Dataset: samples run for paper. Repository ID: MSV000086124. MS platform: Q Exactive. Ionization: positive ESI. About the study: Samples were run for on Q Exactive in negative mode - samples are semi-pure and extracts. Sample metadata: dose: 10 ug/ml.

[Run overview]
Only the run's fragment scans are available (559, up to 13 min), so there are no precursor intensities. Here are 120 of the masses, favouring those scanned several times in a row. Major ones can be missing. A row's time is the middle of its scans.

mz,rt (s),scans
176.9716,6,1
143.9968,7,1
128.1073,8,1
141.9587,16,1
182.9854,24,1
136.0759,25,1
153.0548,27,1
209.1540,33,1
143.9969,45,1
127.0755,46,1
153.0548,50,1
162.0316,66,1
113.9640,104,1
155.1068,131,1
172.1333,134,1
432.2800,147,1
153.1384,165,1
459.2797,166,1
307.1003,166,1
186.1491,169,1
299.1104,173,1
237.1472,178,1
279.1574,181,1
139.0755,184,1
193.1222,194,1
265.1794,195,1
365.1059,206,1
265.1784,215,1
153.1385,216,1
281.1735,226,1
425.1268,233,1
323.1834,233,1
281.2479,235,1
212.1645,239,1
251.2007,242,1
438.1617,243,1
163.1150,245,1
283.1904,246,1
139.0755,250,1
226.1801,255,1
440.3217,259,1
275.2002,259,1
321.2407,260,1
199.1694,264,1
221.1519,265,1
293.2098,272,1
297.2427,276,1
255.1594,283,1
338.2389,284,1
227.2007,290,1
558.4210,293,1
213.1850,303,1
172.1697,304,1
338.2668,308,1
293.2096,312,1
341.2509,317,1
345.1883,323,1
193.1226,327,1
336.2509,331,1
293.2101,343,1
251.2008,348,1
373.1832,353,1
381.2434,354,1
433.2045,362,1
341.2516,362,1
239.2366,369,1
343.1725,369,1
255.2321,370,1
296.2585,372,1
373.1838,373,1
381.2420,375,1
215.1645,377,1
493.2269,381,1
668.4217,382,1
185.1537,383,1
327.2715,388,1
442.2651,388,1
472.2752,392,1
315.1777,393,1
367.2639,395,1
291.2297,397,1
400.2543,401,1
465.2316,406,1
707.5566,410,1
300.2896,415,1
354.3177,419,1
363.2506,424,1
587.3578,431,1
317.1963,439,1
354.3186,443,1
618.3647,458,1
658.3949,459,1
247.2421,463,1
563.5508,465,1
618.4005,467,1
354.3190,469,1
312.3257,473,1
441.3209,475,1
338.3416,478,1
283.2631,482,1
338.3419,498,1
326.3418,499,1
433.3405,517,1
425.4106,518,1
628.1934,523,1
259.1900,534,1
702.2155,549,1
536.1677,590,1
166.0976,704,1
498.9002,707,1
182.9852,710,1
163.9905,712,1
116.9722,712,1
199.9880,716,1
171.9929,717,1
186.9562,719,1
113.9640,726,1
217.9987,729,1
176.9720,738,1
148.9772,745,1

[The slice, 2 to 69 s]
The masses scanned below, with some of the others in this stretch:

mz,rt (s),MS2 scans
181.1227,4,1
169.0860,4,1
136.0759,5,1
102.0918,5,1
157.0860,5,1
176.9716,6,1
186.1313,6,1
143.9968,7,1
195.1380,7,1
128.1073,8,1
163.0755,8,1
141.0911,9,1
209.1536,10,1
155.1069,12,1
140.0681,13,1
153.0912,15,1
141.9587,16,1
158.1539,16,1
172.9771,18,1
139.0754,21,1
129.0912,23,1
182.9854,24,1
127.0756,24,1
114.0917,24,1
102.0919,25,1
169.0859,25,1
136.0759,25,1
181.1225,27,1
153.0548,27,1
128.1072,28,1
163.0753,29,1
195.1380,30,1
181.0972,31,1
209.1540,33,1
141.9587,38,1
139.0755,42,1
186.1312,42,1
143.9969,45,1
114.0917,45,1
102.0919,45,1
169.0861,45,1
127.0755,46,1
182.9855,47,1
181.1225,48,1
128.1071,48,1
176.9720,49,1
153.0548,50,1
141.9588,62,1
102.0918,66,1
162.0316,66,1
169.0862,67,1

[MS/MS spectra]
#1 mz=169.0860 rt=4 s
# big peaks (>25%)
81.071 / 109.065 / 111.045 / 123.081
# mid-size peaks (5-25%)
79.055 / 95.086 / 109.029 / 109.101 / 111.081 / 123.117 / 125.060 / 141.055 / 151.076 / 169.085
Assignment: Likely formula C9H12O3 ([M+H]+, ion C9H13O3+).
Peak assignments:
169.085 = C9H13O3+ (precursor)
151.076 = C9H11O2+ (H2O lost)
141.055 = C7H9O3+ (C2H4 lost)
125.060 = C7H9O2+ (C2H4O lost)
123.081 = C8H11O+ (CH2O2 lost)
111.081 = C7H11O+ (C2H2O2 lost)
111.045 = C6H7O2+ (C3H6O lost)
109.065 = C7H9O+ (C2H4O2 lost)
109.029 = C6H5O2+ (C3H8O lost)
95.086 = C7H11+ (C2H2O3 lost)
81.071 = C6H9+ (C3H4O3 lost)
79.055 = C6H7+ (C3H6O3 lost)
Ranked candidates for C9H12O3 [M+H]+:
0.15 3-methyl-2-(3-oxobutyl)-2H-furan-5-one, CC(=O)CCC1OC(=O)C=C1C
0.08 CC(=O)CCC1=C(C)COC1=O (in silico)
0.05 3,5-dimethyl-5-(2-oxopropyl)furan-2-one, CC(=O)CC1(C)C=C(C)C(=O)O1
0.03 2-(3-oxobutyl)cyclopentane-1,3-dione, CC(=O)CCC1C(=O)CCC1=O
0.69 not listed

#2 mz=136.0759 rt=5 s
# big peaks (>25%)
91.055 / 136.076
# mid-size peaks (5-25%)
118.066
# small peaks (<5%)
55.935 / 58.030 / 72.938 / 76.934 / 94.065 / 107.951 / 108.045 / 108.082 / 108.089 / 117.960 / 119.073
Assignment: Ion formula C8H10NO+; adduct and structure open. Class: Benzene and substituted derivatives.
Peak assignments:
136.076 = C8H10NO+ (precursor)
118.066 = C8H8N+ (H2O lost)
91.055 = C7H7+ (CH3NO lost)

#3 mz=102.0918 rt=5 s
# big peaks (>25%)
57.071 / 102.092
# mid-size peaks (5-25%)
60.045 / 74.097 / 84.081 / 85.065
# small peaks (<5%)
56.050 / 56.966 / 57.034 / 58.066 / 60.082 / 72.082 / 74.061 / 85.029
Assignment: Ion formula C5H12NO+; adduct and structure open.
Peak assignments:
102.092 = C5H12NO+ (precursor)
85.065 = C5H9O+ (NH3 lost)
84.081 = C5H10N+ (H2O lost)
74.097 = C4H12N+ (CO lost)
74.061 = C3H8NO+ (C2H4 lost)
60.045 = C2H6NO+ (C3H6 lost)
58.066 = C3H8N+ (C2H4O lost)
57.071 = C4H9+ (CH3NO lost)

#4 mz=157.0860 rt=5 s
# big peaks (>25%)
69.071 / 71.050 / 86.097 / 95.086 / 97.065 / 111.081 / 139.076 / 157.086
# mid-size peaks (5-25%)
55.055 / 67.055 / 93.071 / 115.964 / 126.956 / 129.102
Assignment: Precursor ion composition C8H13O3+; no structure assigned.
Peak assignments:
157.086 = C8H13O3+ (precursor)
139.076 = C8H11O2+ (H2O lost)
111.081 = C7H11O+ (CH2O2 lost)
97.065 = C6H9O+ (C2H4O2 lost)
95.086 = C7H11+ (CH2O3 lost)
93.071 = C7H9+ (CH2O2 + H2O lost)
71.050 = C4H7O+ (C4H6O2 lost)
69.071 = C5H9+ (C3H4O3 lost)
67.055 = C5H7+ (C3H6O3 lost)
55.055 = C4H7+ (C4H6O3 lost)

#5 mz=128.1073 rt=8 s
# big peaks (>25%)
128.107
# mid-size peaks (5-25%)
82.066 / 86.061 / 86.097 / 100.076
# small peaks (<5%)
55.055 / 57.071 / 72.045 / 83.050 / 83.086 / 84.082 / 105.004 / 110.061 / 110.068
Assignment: Ion formula C7H14NO+; adduct and structure open.
Peak assignments:
128.107 = C7H14NO+ (precursor)
100.076 = C5H10NO+ (C2H4 lost)
86.097 = C5H12N+ (C2H2O lost)
86.061 = C4H8NO+ (C3H6 lost)
84.082 = C5H10N+ (C2H4O lost)
83.086 = C6H11+ (CH3NO lost)
83.050 = C5H7O+ (C2H7N lost)
82.066 = C5H8N+ (C2H6O lost)
72.045 = C3H6NO+ (C4H8 lost)
57.071 = C4H9+ (C3H5NO lost)
55.055 = C4H7+ (C3H7NO lost)

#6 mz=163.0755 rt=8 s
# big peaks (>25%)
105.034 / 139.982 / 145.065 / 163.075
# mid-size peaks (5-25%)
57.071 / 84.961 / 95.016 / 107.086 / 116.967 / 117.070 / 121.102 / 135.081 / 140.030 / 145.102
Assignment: Likely formula C10H10O2 ([M+H]+, ion C10H11O2+).
Peak assignments:
163.075 = C10H11O2+ (precursor)
145.065 = C10H9O+ (H2O lost)
135.081 = C9H11O+ (CO lost)
117.070 = C9H9+ (CH2O2 lost)
107.086 = C8H11+ (C2O2 lost)
105.034 = C7H5O+ (C3H6O lost)

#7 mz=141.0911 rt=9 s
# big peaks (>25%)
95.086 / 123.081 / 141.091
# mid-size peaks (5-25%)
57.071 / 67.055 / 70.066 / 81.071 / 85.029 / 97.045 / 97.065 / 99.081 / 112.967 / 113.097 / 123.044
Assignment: Likely formula C8H12O2 ([M+H]+, ion C8H13O2+).
Peak assignments:
141.091 = C8H13O2+ (precursor)
123.081 = C8H11O+ (H2O lost)
113.097 = C7H13O+ (CO lost)
99.081 = C6H11O+ (C2H2O lost)
97.065 = C6H9O+ (C2H4O lost)
95.086 = C7H11+ (CH2O2 lost)
85.029 = C4H5O2+ (C4H8 lost)
81.071 = C6H9+ (C2H4O2 lost)
67.055 = C5H7+ (C3H6O2 lost)
57.071 = C4H9+ (C4H4O2 lost)

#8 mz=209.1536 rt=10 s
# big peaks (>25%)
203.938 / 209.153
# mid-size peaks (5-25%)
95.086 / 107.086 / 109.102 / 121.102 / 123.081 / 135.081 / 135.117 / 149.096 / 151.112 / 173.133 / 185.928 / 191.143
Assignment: Neutral losses: H2O to 191.143, 2 H2O to 173.133. Fragments with one fitting formula: 149.096 C10H13O+, 135.117 C10H15+, 135.081 C9H11O+, 123.081 C8H11O+, 121.102 C9H13+, 109.102 C8H13+, 107.086 C8H11+, 95.086 C7H11+.

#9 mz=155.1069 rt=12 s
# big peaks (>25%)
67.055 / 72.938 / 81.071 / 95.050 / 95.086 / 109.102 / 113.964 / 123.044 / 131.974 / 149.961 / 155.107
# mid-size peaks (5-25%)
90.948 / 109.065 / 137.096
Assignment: Neutral losses: H2O to 137.096, CH2O2 to 109.102, C2H6O to 109.065, C2H4O2 to 95.086. Fragments with one fitting formula: 137.096 C9H13O+, 109.102 C8H13+, 109.065 C7H9O+, 95.086 C7H11+, 95.050 C6H7O+, 81.071 C6H9+, 67.055 C5H7+.

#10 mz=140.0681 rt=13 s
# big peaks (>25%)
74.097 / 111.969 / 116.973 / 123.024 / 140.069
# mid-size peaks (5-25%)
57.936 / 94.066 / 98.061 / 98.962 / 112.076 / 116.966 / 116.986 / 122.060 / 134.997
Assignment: Ion formula probably C5H11NNaO2+. The call may need more than this one scan. Much of the strong signal is not assigned to this ion.

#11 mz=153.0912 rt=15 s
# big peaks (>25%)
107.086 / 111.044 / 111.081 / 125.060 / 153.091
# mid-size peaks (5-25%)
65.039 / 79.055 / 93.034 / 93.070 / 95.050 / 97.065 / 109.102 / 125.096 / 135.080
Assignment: Ion formula C9H13O2+; adduct and structure open.
Peak assignments:
153.091 = C9H13O2+ (precursor)
135.080 = C9H11O+ (H2O lost)
125.096 = C8H13O+ (CO lost)
125.060 = C7H9O2+ (C2H4 lost)
111.081 = C7H11O+ (C2H2O lost)
111.044 = C6H7O2+ (C3H6 lost)
109.102 = C8H13+ (CO2 lost)
107.086 = C8H11+ (CH2O2 lost)
97.065 = C6H9O+ (C3H4O lost)
95.050 = C6H7O+ (C3H6O lost)
93.070 = C7H9+ (C2H4O2 lost)
93.034 = C6H5O+ (C3H8O lost)
79.055 = C6H7+ (C3H6O2 lost)
65.039 = C5H5+ (C4H8O2 lost)

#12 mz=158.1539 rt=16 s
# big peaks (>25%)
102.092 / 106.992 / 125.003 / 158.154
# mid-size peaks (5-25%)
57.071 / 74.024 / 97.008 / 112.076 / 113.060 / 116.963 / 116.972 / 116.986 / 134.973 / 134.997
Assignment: Ion formula probably C9H20NO+.

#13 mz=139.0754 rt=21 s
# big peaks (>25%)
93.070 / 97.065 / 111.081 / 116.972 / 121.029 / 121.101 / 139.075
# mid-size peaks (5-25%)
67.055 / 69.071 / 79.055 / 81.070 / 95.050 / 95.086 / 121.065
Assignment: Ion formula C8H11O2+; adduct and structure open.
Peak assignments:
139.075 = C8H11O2+ (precursor)
121.065 = C8H9O+ (H2O lost)
111.081 = C7H11O+ (CO lost)
97.065 = C6H9O+ (C2H2O lost)
95.086 = C7H11+ (CO2 lost)
95.050 = C6H7O+ (C2H4O lost)
93.070 = C7H9+ (CH2O2 lost)
81.070 = C6H9+ (C2H2O2 lost)
79.055 = C6H7+ (C2H4O2 lost)
69.071 = C5H9+ (C3H2O2 lost)
67.055 = C5H7+ (C3H4O2 lost)

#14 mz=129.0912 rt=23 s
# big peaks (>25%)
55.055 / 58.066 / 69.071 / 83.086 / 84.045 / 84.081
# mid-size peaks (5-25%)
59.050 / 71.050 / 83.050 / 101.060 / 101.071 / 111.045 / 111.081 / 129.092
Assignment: Neutral losses: H2O to 111.081, CH2O2 to 83.086, C2H6O to 83.050, C2H4O2 to 69.071. Fragments with one fitting formula: 111.081 C7H11O+, 101.071 C4H9N2O+, 101.060 C5H9O2+, 84.081 C5H10N+, 84.045 C4H6NO+, 83.086 C6H11+, 83.050 C5H7O+, 71.050 C4H7O+, 69.071 C5H9+.

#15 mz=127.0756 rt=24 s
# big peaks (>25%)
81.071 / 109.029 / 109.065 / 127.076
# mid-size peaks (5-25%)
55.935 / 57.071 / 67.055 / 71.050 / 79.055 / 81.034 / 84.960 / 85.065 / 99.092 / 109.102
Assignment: Likely formula C7H10O2 ([M+H]+, ion C7H11O2+).
Peak assignments:
127.076 = C7H11O2+ (precursor)
109.065 = C7H9O+ (H2O lost)
85.065 = C5H9O+ (C2H2O lost)
81.071 = C6H9+ (CH2O2 lost)
81.034 = C5H5O+ (C2H6O lost)
79.055 = C6H7+ (CH4O2 lost)
71.050 = C4H7O+ (C3H4O lost)
67.055 = C5H7+ (C2H4O2 lost)
57.071 = C4H9+ (C3H2O2 lost)

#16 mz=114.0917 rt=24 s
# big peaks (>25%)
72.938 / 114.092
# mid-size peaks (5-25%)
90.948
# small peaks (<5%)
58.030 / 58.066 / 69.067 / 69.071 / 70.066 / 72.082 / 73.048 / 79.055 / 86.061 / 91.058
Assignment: Ion formula probably C6H12NO+.

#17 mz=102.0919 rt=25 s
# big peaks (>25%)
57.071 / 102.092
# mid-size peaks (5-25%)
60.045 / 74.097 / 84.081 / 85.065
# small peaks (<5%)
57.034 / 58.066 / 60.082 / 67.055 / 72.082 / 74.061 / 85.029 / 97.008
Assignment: Ion formula C5H12NO+; adduct and structure open.
Peak assignments:
102.092 = C5H12NO+ (precursor)
85.065 = C5H9O+ (NH3 lost)
84.081 = C5H10N+ (H2O lost)
74.097 = C4H12N+ (CO lost)
74.061 = C3H8NO+ (C2H4 lost)
72.082 = C4H10N+ (CH2O lost)
67.055 = C5H7+ (H2O + NH3 lost)
60.045 = C2H6NO+ (C3H6 lost)
58.066 = C3H8N+ (C2H4O lost)
57.071 = C4H9+ (CH3NO lost)
57.034 = C3H5O+ (C2H7N lost)

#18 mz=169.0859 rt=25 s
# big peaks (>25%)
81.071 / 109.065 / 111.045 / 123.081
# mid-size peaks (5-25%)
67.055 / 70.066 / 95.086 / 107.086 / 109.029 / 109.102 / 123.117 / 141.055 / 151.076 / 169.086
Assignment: Likely formula C9H12O3 ([M+H]+, ion C9H13O3+).
Peak assignments:
169.086 = C9H13O3+ (precursor)
151.076 = C9H11O2+ (H2O lost)
141.055 = C7H9O3+ (C2H4 lost)
123.081 = C8H11O+ (CH2O2 lost)
111.045 = C6H7O2+ (C3H6O lost)
109.065 = C7H9O+ (C2H4O2 lost)
109.029 = C6H5O2+ (C3H8O lost)
107.086 = C8H11+ (CH2O3 lost)
95.086 = C7H11+ (C2H2O3 lost)
81.071 = C6H9+ (C3H4O3 lost)
67.055 = C5H7+ (C4H6O3 lost)
Ranked candidates for C9H12O3 [M+H]+:
0.15 3-methyl-2-(3-oxobutyl)-2H-furan-5-one, CC(=O)CCC1OC(=O)C=C1C
0.08 CC(=O)CCC1=C(C)COC1=O (in silico)
0.05 3,5-dimethyl-5-(2-oxopropyl)furan-2-one, CC(=O)CC1(C)C=C(C)C(=O)O1
0.03 2-(3-oxobutyl)cyclopentane-1,3-dione, CC(=O)CCC1C(=O)CCC1=O
0.69 not listed

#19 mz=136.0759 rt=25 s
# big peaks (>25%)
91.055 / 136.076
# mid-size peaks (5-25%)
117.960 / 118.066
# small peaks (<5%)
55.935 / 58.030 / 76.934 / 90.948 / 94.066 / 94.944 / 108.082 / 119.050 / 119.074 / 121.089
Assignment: Ion formula C8H10NO+; adduct and structure open. Class: Benzene and substituted derivatives.
Peak assignments:
136.076 = C8H10NO+ (precursor)
118.066 = C8H8N+ (H2O lost)
91.055 = C7H7+ (CH3NO lost)

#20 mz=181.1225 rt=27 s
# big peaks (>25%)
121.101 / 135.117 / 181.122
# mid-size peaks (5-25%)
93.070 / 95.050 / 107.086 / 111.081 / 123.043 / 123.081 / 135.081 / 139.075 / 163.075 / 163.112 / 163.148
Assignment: Ion formula C11H17O2+; adduct and structure open.
Peak assignments:
181.122 = C11H17O2+ (precursor)
163.112 = C11H15O+ (H2O lost)
139.075 = C8H11O2+ (C3H6 lost)
135.117 = C10H15+ (CH2O2 lost)
135.081 = C9H11O+ (C2H6O lost)
123.081 = C8H11O+ (C3H6O lost)
121.101 = C9H13+ (C2H4O2 lost)
111.081 = C7H11O+ (C4H6O lost)
107.086 = C8H11+ (C3H6O2 lost)
95.050 = C6H7O+ (C5H10O lost)
93.070 = C7H9+ (C4H8O2 lost)

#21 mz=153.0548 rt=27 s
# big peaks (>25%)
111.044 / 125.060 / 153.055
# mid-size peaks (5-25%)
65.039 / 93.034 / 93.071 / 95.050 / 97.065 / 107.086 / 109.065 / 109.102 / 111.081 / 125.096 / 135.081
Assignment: Likely formula C8H8O3 ([M+H]+, ion C8H9O3+).
Peak assignments:
153.055 = C8H9O3+ (precursor)
125.060 = C7H9O2+ (CO lost)
111.044 = C6H7O2+ (C2H2O lost)
109.065 = C7H9O+ (CO2 lost)
97.065 = C6H9O+ (C2O2 lost)
95.050 = C6H7O+ (C2H2O2 lost)
93.034 = C6H5O+ (C2H4O2 lost)
65.039 = C5H5+ (C3H4O3 lost)
Ranked candidates for C8H8O3 [M+H]+:
0.10 Vanillin, COc1cc(C=O)ccc1O
0.90 not listed

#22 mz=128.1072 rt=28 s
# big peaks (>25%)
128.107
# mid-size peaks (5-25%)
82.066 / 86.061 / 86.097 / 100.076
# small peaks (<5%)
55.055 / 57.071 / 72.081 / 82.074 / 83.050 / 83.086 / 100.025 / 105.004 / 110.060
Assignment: Ion formula C7H14NO+; adduct and structure open.
Peak assignments:
128.107 = C7H14NO+ (precursor)
100.076 = C5H10NO+ (C2H4 lost)
86.097 = C5H12N+ (C2H2O lost)
86.061 = C4H8NO+ (C3H6 lost)
83.086 = C6H11+ (CH3NO lost)
83.050 = C5H7O+ (C2H7N lost)
82.066 = C5H8N+ (C2H6O lost)
72.081 = C4H10N+ (C3H4O lost)
57.071 = C4H9+ (C3H5NO lost)
55.055 = C4H7+ (C3H7NO lost)

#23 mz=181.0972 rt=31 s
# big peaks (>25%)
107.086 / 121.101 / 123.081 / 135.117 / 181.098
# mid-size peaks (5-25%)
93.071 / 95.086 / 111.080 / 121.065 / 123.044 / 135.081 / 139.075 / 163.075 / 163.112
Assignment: Ion formula probably C9H13N2O2+.
Peak assignments:
181.098 = C9H13N2O2+ (precursor)
139.075 = C8H11O2+ (CH2N2 lost)
123.081 = C8H11O+ (CH2N2O lost)
123.044 = C7H7O2+ (C2H6N2 lost)
121.065 = C8H9O+ (CH4N2O lost)
111.080 = C7H11O+ (C2H2N2O lost)
107.086 = C8H11+ (CH2N2O2 lost)
95.086 = C7H11+ (C2H2N2O2 lost)
93.071 = C7H9+ (C2H4N2O2 lost)

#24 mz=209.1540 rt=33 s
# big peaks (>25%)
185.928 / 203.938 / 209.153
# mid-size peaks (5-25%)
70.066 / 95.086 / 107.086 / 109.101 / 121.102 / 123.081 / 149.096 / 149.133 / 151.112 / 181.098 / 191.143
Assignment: Neutral losses: H2O to 191.143, C2H4O2 to 149.133. Fragments with one fitting formula: 149.133 C11H17+, 123.081 C8H11O+, 121.102 C9H13+, 109.101 C8H13+, 107.086 C8H11+, 95.086 C7H11+.

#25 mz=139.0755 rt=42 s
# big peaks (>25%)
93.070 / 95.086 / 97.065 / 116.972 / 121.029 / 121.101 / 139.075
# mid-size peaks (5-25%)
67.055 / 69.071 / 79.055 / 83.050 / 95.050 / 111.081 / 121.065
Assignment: Ion formula C8H11O2+; adduct and structure open.
Peak assignments:
139.075 = C8H11O2+ (precursor)
121.065 = C8H9O+ (H2O lost)
111.081 = C7H11O+ (CO lost)
97.065 = C6H9O+ (C2H2O lost)
95.086 = C7H11+ (CO2 lost)
95.050 = C6H7O+ (C2H4O lost)
93.070 = C7H9+ (CH2O2 lost)
83.050 = C5H7O+ (C3H4O lost)
79.055 = C6H7+ (C2H4O2 lost)
69.071 = C5H9+ (C3H2O2 lost)
67.055 = C5H7+ (C3H4O2 lost)

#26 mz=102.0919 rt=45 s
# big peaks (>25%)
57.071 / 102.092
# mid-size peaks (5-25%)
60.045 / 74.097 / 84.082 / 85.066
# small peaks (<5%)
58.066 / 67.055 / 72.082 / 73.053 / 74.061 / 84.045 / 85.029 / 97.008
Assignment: Ion formula C5H12NO+; adduct and structure open.
Peak assignments:
102.092 = C5H12NO+ (precursor)
85.066 = C5H9O+ (NH3 lost)
84.082 = C5H10N+ (H2O lost)
74.097 = C4H12N+ (CO lost)
74.061 = C3H8NO+ (C2H4 lost)
72.082 = C4H10N+ (CH2O lost)
67.055 = C5H7+ (H2O + NH3 lost)
60.045 = C2H6NO+ (C3H6 lost)
58.066 = C3H8N+ (C2H4O lost)
57.071 = C4H9+ (CH3NO lost)

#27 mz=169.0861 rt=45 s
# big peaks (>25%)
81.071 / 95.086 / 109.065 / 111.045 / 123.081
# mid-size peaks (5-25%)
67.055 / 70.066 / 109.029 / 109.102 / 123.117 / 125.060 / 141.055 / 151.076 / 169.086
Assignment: Level 4: C9H12O3 | [M+H]+.
Peak assignments:
169.086 = C9H13O3+ (precursor)
151.076 = C9H11O2+ (H2O lost)
141.055 = C7H9O3+ (C2H4 lost)
125.060 = C7H9O2+ (C2H4O lost)
123.081 = C8H11O+ (CH2O2 lost)
111.045 = C6H7O2+ (C3H6O lost)
109.065 = C7H9O+ (C2H4O2 lost)
109.029 = C6H5O2+ (C3H8O lost)
95.086 = C7H11+ (C2H2O3 lost)
81.071 = C6H9+ (C3H4O3 lost)
67.055 = C5H7+ (C4H6O3 lost)

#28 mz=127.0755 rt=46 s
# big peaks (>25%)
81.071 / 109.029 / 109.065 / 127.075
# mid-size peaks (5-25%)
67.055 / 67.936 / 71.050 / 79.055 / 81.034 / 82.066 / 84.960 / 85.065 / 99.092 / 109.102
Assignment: Likely formula C7H10O2 ([M+H]+, ion C7H11O2+).
Peak assignments:
127.075 = C7H11O2+ (precursor)
109.065 = C7H9O+ (H2O lost)
85.065 = C5H9O+ (C2H2O lost)
81.071 = C6H9+ (CH2O2 lost)
81.034 = C5H5O+ (C2H6O lost)
79.055 = C6H7+ (CH4O2 lost)
71.050 = C4H7O+ (C3H4O lost)
67.055 = C5H7+ (C2H4O2 lost)

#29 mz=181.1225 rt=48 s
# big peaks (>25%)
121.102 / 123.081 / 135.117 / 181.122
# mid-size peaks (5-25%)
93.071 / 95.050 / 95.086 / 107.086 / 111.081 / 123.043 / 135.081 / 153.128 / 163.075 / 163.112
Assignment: Ion formula C11H17O2+; adduct and structure open.
Peak assignments:
181.122 = C11H17O2+ (precursor)
163.112 = C11H15O+ (H2O lost)
153.128 = C10H17O+ (CO lost)
135.117 = C10H15+ (CH2O2 lost)
135.081 = C9H11O+ (C2H6O lost)
123.081 = C8H11O+ (C3H6O lost)
121.102 = C9H13+ (C2H4O2 lost)
111.081 = C7H11O+ (C4H6O lost)
107.086 = C8H11+ (C3H6O2 lost)
95.086 = C7H11+ (C4H6O2 lost)
95.050 = C6H7O+ (C5H10O lost)
93.071 = C7H9+ (C4H8O2 lost)

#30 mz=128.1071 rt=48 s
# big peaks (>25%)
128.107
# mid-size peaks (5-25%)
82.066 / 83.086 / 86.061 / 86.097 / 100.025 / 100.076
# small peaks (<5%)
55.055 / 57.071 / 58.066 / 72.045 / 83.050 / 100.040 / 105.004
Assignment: Ion formula C7H14NO+; adduct and structure open.
Peak assignments:
128.107 = C7H14NO+ (precursor)
100.076 = C5H10NO+ (C2H4 lost)
86.097 = C5H12N+ (C2H2O lost)
86.061 = C4H8NO+ (C3H6 lost)
83.086 = C6H11+ (CH3NO lost)
83.050 = C5H7O+ (C2H7N lost)
82.066 = C5H8N+ (C2H6O lost)
72.045 = C3H6NO+ (C4H8 lost)
58.066 = C3H8N+ (C4H6O lost)
57.071 = C4H9+ (C3H5NO lost)
55.055 = C4H7+ (C3H7NO lost)

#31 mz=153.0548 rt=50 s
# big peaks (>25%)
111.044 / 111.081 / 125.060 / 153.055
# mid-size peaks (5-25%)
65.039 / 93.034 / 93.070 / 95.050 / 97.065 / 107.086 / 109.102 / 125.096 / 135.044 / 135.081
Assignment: Likely formula C8H8O3 ([M+H]+, ion C8H9O3+).
Peak assignments:
153.055 = C8H9O3+ (precursor)
135.044 = C8H7O2+ (H2O lost)
125.060 = C7H9O2+ (CO lost)
111.044 = C6H7O2+ (C2H2O lost)
97.065 = C6H9O+ (C2O2 lost)
95.050 = C6H7O+ (C2H2O2 lost)
93.034 = C6H5O+ (C2H4O2 lost)
65.039 = C5H5+ (C3H4O3 lost)
Ranked candidates for C8H8O3 [M+H]+:
0.14 Vanillin, COc1cc(C=O)ccc1O
0.03 Ortho-Vanillin, COc1cccc(C=O)c1O
0.83 not listed

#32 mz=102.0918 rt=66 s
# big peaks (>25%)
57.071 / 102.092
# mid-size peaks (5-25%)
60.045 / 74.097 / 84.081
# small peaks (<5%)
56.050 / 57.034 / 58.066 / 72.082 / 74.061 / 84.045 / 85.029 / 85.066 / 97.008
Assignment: Ion formula C5H12NO+; adduct and structure open.
Peak assignments:
102.092 = C5H12NO+ (precursor)
85.066 = C5H9O+ (NH3 lost)
84.081 = C5H10N+ (H2O lost)
74.097 = C4H12N+ (CO lost)
74.061 = C3H8NO+ (C2H4 lost)
72.082 = C4H10N+ (CH2O lost)
60.045 = C2H6NO+ (C3H6 lost)
58.066 = C3H8N+ (C2H4O lost)
57.071 = C4H9+ (CH3NO lost)
57.034 = C3H5O+ (C2H7N lost)

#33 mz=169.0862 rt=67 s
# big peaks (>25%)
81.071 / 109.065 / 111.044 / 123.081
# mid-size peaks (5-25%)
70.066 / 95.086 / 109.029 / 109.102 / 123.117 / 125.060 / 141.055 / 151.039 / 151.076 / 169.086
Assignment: Best formula C9H12O3 as [M+H]+; not identified further.
Peak assignments:
169.086 = C9H13O3+ (precursor)
151.076 = C9H11O2+ (H2O lost)
141.055 = C7H9O3+ (C2H4 lost)
125.060 = C7H9O2+ (C2H4O lost)
123.081 = C8H11O+ (CH2O2 lost)
111.044 = C6H7O2+ (C3H6O lost)
109.065 = C7H9O+ (C2H4O2 lost)
109.029 = C6H5O2+ (C3H8O lost)
95.086 = C7H11+ (C2H2O3 lost)
81.071 = C6H9+ (C3H4O3 lost)

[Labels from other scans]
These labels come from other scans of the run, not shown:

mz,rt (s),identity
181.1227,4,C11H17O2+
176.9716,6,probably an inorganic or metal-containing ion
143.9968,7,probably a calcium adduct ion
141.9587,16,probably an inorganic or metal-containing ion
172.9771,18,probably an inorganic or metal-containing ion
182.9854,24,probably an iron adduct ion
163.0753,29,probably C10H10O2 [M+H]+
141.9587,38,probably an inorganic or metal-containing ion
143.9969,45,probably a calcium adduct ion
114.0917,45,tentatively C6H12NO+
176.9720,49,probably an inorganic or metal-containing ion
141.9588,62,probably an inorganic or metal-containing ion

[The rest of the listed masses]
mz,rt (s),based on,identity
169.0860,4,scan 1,probably C9H12O3 [M+H]+
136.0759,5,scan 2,C8H10NO+
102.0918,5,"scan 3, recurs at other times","C5H12NO+ (perhaps background, or a peak's tail)"
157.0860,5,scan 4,C8H13O3+
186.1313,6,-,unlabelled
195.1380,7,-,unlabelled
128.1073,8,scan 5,C7H14NO+
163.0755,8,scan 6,probably C10H10O2 [M+H]+
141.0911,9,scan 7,probably C8H12O2 [M+H]+
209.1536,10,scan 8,unlabelled
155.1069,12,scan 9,unlabelled
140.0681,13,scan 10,tentatively C5H11NNaO2+ (the spectrum may be mixed)
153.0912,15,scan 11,C9H13O2+
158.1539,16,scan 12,tentatively C9H20NO+
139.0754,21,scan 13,C8H11O2+
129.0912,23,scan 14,unlabelled
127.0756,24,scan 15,probably C7H10O2 [M+H]+
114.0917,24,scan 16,tentatively C6H12NO+
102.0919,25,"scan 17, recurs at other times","C5H12NO+ (perhaps background, or a peak's tail)"
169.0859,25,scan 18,probably C9H12O3 [M+H]+
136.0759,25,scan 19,C8H10NO+
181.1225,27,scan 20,C11H17O2+
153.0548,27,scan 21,probably C8H8O3 [M+H]+
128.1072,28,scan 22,C7H14NO+
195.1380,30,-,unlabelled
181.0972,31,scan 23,tentatively C9H13N2O2+
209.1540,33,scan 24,unlabelled
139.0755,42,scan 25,C8H11O2+
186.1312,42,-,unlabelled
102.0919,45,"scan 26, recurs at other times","C5H12NO+ (perhaps background, or a peak's tail)"
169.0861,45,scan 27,probably C9H12O3 [M+H]+
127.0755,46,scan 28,probably C7H10O2 [M+H]+
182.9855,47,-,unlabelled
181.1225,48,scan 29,C11H17O2+
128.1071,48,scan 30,C7H14NO+
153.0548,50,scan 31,probably C8H8O3 [M+H]+
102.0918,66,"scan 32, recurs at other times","C5H12NO+ (perhaps background, or a peak's tail)"
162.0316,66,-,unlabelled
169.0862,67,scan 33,probably C9H12O3 [M+H]+